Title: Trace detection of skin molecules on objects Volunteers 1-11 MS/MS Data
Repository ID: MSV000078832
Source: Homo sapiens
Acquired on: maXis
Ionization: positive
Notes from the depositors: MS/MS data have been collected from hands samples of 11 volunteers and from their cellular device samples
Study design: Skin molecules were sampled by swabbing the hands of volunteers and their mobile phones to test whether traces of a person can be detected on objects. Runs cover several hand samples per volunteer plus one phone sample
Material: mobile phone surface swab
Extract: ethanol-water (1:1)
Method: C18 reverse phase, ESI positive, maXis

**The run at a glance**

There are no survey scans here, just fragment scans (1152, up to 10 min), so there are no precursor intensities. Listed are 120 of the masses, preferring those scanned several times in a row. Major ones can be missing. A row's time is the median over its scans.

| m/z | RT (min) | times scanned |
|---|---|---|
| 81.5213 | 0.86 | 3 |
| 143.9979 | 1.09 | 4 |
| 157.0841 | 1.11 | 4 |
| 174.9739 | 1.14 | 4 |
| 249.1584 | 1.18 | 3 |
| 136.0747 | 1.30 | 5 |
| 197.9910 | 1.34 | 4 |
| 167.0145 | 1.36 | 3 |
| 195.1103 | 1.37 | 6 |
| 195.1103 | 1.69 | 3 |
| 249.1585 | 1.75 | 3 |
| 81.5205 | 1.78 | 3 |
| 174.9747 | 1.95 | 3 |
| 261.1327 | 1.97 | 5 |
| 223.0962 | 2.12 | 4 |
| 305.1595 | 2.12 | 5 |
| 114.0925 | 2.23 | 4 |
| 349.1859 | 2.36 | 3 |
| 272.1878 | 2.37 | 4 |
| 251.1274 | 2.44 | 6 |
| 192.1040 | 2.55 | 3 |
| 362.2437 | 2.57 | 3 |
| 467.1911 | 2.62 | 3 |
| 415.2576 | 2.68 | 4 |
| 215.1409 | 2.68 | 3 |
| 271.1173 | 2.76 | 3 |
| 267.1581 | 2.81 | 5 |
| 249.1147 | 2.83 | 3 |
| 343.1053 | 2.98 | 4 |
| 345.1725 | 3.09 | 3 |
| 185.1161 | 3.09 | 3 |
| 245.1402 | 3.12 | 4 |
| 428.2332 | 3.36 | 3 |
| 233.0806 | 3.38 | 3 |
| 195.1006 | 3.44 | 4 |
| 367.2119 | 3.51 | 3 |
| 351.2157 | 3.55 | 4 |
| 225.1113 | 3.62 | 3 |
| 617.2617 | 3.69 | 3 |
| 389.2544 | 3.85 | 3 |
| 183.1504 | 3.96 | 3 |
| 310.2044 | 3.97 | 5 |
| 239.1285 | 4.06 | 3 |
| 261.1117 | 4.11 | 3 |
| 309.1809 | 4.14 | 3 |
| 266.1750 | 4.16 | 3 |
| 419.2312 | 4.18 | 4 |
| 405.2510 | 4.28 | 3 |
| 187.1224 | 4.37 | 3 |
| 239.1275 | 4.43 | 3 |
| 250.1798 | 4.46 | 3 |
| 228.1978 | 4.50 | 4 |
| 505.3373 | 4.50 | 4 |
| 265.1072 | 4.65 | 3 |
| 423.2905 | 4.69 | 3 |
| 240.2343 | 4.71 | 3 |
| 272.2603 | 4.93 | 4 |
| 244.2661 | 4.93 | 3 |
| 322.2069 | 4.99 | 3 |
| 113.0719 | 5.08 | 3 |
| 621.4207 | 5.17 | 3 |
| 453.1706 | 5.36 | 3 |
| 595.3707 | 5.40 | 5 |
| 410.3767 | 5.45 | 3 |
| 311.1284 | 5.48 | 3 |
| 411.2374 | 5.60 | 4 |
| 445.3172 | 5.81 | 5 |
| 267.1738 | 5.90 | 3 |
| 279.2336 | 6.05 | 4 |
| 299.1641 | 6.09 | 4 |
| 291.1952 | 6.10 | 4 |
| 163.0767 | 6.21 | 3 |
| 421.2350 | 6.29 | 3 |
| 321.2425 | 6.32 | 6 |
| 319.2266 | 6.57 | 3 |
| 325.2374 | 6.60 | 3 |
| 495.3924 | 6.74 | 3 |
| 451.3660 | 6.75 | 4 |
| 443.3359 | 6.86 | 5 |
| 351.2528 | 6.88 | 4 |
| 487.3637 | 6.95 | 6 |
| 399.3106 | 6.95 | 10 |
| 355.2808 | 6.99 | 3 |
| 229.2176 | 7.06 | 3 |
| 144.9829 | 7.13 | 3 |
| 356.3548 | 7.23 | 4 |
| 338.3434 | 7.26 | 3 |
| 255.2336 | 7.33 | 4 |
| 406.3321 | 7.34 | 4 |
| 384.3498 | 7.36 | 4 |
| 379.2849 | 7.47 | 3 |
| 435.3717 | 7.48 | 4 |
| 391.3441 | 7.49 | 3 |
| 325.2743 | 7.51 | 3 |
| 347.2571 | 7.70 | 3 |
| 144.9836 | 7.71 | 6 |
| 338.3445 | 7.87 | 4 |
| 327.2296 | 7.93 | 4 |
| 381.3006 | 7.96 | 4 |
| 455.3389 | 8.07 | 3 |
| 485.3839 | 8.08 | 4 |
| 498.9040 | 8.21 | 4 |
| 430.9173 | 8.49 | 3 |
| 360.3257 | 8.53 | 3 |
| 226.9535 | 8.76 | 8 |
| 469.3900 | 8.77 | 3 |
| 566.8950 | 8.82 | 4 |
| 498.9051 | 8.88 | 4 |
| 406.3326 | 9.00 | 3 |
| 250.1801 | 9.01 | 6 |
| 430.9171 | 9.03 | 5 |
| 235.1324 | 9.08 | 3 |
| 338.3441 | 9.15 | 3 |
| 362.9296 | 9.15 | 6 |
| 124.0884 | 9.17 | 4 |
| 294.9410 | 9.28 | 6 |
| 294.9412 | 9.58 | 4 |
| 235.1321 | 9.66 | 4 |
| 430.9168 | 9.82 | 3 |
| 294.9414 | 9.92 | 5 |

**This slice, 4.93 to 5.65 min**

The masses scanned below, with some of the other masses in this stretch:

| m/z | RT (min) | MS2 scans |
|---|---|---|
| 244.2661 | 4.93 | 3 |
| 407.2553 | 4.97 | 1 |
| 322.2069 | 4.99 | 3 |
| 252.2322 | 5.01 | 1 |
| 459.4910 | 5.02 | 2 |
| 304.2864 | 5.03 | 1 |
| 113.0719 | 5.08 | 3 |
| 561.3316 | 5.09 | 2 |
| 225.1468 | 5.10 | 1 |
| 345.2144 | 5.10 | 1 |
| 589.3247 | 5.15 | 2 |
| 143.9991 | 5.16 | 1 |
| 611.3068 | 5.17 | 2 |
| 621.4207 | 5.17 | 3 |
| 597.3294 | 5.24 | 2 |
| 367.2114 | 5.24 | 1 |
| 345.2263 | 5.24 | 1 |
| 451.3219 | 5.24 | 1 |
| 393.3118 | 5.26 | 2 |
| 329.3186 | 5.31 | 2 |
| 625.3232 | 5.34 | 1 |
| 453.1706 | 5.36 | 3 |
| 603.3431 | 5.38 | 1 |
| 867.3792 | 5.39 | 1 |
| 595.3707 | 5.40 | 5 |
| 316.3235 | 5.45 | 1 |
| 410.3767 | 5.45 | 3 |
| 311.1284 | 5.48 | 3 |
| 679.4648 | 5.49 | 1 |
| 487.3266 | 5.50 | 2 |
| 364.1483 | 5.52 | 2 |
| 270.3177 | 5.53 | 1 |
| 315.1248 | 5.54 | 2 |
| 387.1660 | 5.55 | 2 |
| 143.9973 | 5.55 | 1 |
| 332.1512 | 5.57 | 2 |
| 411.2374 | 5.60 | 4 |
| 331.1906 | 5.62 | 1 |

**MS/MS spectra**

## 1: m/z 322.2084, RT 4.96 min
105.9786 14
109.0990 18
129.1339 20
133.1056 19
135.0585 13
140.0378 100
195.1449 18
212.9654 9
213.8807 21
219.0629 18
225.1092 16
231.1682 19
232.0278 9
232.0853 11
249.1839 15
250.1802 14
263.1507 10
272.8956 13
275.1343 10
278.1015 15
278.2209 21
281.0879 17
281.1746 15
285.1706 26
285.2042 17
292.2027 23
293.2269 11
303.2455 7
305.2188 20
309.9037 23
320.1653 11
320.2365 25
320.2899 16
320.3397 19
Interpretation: Tentative composition C15H32NO4S+. Some main peaks are unassigned, so the spectrum may be mixed.

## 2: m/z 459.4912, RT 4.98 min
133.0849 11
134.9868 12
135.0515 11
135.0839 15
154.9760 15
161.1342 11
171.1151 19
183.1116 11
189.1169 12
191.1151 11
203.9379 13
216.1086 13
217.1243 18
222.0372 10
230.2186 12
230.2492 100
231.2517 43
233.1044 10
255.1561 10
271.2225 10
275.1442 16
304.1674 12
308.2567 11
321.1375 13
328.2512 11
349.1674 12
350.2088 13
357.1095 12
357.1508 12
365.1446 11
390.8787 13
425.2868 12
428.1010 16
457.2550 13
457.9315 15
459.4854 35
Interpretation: Tentative composition C28H63N2O2+. A better scan would help confirm this. Some main peaks are unassigned, so the spectrum may be mixed.

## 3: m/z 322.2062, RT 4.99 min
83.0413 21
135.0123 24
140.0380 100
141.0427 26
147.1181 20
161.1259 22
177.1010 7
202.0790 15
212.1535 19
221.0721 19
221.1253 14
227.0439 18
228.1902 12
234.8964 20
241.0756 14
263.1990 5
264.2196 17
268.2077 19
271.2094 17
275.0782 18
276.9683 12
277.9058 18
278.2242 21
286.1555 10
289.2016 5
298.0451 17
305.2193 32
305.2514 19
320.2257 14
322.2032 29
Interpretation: Tentative composition C15H32NO4S+. Another ion of the same compound would help confirm this.

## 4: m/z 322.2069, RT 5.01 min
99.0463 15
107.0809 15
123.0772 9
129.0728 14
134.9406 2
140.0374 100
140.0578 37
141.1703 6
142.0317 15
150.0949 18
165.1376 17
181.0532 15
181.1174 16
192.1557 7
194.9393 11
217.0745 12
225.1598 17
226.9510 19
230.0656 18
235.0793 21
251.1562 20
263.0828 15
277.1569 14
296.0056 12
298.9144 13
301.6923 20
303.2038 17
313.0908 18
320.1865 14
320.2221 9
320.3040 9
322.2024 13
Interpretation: Tentative composition C15H32NO4S+. Another ion of the same compound would help confirm this. Some main peaks are unassigned, so the spectrum may be mixed.

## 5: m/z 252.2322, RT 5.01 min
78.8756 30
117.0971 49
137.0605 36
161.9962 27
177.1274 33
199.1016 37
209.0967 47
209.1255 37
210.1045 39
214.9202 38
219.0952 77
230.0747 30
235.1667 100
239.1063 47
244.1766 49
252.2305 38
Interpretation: Tentative composition C14H31NNaO+. Another ion of the same compound would help confirm this. Some main peaks are unassigned, so the spectrum may be mixed.

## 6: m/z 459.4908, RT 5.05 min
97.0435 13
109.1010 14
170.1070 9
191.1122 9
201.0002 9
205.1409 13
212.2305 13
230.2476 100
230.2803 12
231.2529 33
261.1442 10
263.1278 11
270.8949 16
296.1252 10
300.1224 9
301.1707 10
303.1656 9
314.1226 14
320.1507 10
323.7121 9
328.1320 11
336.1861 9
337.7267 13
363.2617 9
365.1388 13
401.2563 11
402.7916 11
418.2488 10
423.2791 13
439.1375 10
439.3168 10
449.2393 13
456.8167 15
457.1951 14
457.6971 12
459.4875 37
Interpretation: Tentative composition C28H63N2O2+. A better scan would help confirm this. Some main peaks are unassigned, so the spectrum may be mixed.

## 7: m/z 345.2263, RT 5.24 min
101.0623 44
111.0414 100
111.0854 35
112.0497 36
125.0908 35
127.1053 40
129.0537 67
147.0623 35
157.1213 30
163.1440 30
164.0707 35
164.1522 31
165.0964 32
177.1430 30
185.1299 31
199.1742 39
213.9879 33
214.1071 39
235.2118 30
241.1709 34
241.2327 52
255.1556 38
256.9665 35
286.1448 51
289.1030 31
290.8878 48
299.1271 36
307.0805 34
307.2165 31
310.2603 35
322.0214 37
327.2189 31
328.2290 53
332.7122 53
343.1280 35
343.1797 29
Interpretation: By mass alone: 112.0497 C4H6N3O+. Formula: undetermined. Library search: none.

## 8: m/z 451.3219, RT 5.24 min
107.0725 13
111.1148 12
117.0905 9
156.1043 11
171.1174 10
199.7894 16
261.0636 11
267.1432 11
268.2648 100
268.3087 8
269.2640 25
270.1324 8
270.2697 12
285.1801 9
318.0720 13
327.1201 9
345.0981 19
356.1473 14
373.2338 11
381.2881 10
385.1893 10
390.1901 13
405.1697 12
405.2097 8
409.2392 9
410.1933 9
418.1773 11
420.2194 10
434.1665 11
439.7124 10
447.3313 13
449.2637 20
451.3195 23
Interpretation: Tentative composition C22H47N2O5S+. A better scan would help confirm this. Some main peaks are unassigned, so the spectrum may be mixed.

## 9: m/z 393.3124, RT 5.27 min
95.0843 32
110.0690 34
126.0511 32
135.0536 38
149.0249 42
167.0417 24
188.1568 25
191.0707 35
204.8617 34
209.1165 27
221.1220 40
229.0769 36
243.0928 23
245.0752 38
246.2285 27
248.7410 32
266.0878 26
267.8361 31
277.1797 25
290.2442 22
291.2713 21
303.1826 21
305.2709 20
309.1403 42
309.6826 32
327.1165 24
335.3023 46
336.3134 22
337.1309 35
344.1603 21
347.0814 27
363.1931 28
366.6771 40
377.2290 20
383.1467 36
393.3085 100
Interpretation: Tentative composition C21H42N2NaO3+. A better scan would help confirm this.

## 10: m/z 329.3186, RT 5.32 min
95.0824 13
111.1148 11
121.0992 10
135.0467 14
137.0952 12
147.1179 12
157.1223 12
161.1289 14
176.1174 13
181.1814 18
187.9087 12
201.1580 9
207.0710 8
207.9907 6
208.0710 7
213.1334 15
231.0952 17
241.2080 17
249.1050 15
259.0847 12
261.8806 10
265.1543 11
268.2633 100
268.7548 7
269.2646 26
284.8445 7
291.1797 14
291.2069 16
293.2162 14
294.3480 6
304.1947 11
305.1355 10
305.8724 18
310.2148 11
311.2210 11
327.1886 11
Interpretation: Tentative composition C19H41N2O2+. Some main peaks are unassigned, so the spectrum may be mixed.

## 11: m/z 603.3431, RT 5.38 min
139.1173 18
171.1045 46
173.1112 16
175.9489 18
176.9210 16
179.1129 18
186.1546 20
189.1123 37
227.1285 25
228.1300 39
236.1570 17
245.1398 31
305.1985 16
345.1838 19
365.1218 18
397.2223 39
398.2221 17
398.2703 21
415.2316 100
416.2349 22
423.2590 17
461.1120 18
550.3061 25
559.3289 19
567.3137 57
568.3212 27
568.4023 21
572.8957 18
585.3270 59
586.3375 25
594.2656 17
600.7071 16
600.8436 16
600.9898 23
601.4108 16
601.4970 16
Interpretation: Losses from the precursor: H2O to 585.3270, 2 H2O to 567.3137. Formula: undetermined. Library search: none.

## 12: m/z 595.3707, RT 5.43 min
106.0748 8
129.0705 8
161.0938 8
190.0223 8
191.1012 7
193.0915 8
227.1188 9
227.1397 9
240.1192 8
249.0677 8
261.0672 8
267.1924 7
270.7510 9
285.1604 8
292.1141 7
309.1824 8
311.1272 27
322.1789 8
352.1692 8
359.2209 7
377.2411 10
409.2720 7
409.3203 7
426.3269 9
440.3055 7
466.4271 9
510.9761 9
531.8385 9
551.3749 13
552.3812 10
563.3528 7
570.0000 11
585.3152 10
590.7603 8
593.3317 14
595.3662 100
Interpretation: Losses from the precursor: CO2 to 551.3749. By mass alone: 129.0705 C10H9+. Formula: undetermined. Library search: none.

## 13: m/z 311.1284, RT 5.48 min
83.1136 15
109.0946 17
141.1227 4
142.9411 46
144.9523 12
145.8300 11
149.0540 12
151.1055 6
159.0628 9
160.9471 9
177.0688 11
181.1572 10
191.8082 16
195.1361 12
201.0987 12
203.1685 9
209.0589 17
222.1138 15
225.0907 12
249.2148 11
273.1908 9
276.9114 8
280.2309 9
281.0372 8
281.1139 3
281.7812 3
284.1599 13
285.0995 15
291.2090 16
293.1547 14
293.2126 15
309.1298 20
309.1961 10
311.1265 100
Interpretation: Tentative composition C19H19O4+. The call may need more than this one scan. Some main peaks are unassigned, so the spectrum may be mixed.

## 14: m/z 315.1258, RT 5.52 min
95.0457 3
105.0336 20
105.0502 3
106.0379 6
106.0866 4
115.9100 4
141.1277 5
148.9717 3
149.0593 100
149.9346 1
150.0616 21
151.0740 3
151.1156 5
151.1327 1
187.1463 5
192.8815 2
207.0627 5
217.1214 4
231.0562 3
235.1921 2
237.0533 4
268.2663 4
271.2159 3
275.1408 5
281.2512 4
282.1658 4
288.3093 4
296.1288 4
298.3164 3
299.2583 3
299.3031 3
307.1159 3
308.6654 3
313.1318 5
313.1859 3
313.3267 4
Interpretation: Tentative composition C18H19O5+. Another ion of the same compound would help confirm this. (p = 0.78).
Peaks: 105.0336: C7H5O+ | 149.0593: C9H9O2+ | 237.0533: C15H9O3+

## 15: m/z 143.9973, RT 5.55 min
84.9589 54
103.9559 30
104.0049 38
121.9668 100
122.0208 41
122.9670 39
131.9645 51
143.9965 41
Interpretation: Likely inorganic or metal-containing ion. (p = 0.80)

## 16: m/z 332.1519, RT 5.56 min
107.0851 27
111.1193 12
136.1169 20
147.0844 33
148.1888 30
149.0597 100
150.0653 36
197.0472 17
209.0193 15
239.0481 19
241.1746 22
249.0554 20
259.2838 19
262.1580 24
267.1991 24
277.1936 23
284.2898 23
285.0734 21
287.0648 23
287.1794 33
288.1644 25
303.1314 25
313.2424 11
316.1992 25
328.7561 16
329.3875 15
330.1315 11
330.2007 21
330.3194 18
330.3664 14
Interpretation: Tentative composition C18H22NO5+. Some main peaks are unassigned, so the spectrum may be mixed.

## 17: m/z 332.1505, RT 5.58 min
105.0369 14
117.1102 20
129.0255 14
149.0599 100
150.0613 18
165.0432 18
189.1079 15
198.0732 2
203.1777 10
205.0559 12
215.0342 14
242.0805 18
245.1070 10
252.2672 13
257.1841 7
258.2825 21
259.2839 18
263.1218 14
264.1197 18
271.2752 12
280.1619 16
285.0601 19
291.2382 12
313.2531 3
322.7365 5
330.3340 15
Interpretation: Tentative composition C18H22NO5+. A better scan would help confirm this.

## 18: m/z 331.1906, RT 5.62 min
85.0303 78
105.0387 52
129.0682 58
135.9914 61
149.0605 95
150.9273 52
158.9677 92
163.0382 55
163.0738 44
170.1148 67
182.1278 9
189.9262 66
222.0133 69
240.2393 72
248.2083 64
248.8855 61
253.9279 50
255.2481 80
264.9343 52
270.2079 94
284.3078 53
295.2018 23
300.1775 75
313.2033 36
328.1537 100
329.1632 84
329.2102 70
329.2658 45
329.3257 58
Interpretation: Tentative composition C18H28NaO4+. Some main peaks are unassigned, so the spectrum may be mixed.

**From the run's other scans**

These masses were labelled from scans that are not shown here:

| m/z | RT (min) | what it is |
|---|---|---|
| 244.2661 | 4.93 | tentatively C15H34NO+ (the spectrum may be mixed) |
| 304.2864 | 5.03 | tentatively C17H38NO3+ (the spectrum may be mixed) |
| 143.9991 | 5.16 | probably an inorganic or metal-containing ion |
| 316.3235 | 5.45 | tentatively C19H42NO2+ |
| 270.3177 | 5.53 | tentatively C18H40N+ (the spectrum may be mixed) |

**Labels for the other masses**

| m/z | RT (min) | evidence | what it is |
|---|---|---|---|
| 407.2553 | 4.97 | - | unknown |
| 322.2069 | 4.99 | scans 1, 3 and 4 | tentatively C15H32NO4S+ (the spectrum may be mixed) |
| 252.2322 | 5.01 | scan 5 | tentatively C14H31NNaO+ (the spectrum may be mixed) |
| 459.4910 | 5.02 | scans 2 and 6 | tentatively C28H63N2O2+ (the spectrum may be mixed) |
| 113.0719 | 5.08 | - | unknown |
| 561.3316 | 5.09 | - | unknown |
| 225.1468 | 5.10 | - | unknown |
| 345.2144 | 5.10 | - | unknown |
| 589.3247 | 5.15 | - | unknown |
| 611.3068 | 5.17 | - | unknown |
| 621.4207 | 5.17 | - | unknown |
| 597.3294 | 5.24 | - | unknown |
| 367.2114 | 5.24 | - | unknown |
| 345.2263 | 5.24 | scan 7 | unknown |
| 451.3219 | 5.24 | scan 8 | tentatively C22H47N2O5S+ (the spectrum may be mixed) |
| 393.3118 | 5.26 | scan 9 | tentatively C21H42N2NaO3+ |
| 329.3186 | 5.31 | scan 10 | tentatively C19H41N2O2+ (the spectrum may be mixed) |
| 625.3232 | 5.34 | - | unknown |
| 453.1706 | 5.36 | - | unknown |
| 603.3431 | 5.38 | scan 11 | unknown |
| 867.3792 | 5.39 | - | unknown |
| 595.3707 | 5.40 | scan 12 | unknown |
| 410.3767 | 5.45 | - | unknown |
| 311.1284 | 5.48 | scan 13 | tentatively C19H19O4+ (the spectrum may be mixed) |
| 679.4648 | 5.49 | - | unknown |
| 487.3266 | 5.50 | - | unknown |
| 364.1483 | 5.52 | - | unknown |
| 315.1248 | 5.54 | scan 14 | tentatively C18H19O5+ |
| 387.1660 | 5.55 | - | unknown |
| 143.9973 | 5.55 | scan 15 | probably an inorganic or metal-containing ion |
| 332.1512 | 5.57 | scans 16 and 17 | tentatively C18H22NO5+ (the spectrum may be mixed) |
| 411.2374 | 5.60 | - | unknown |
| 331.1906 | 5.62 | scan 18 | tentatively C18H28NaO4+ (the spectrum may be mixed) |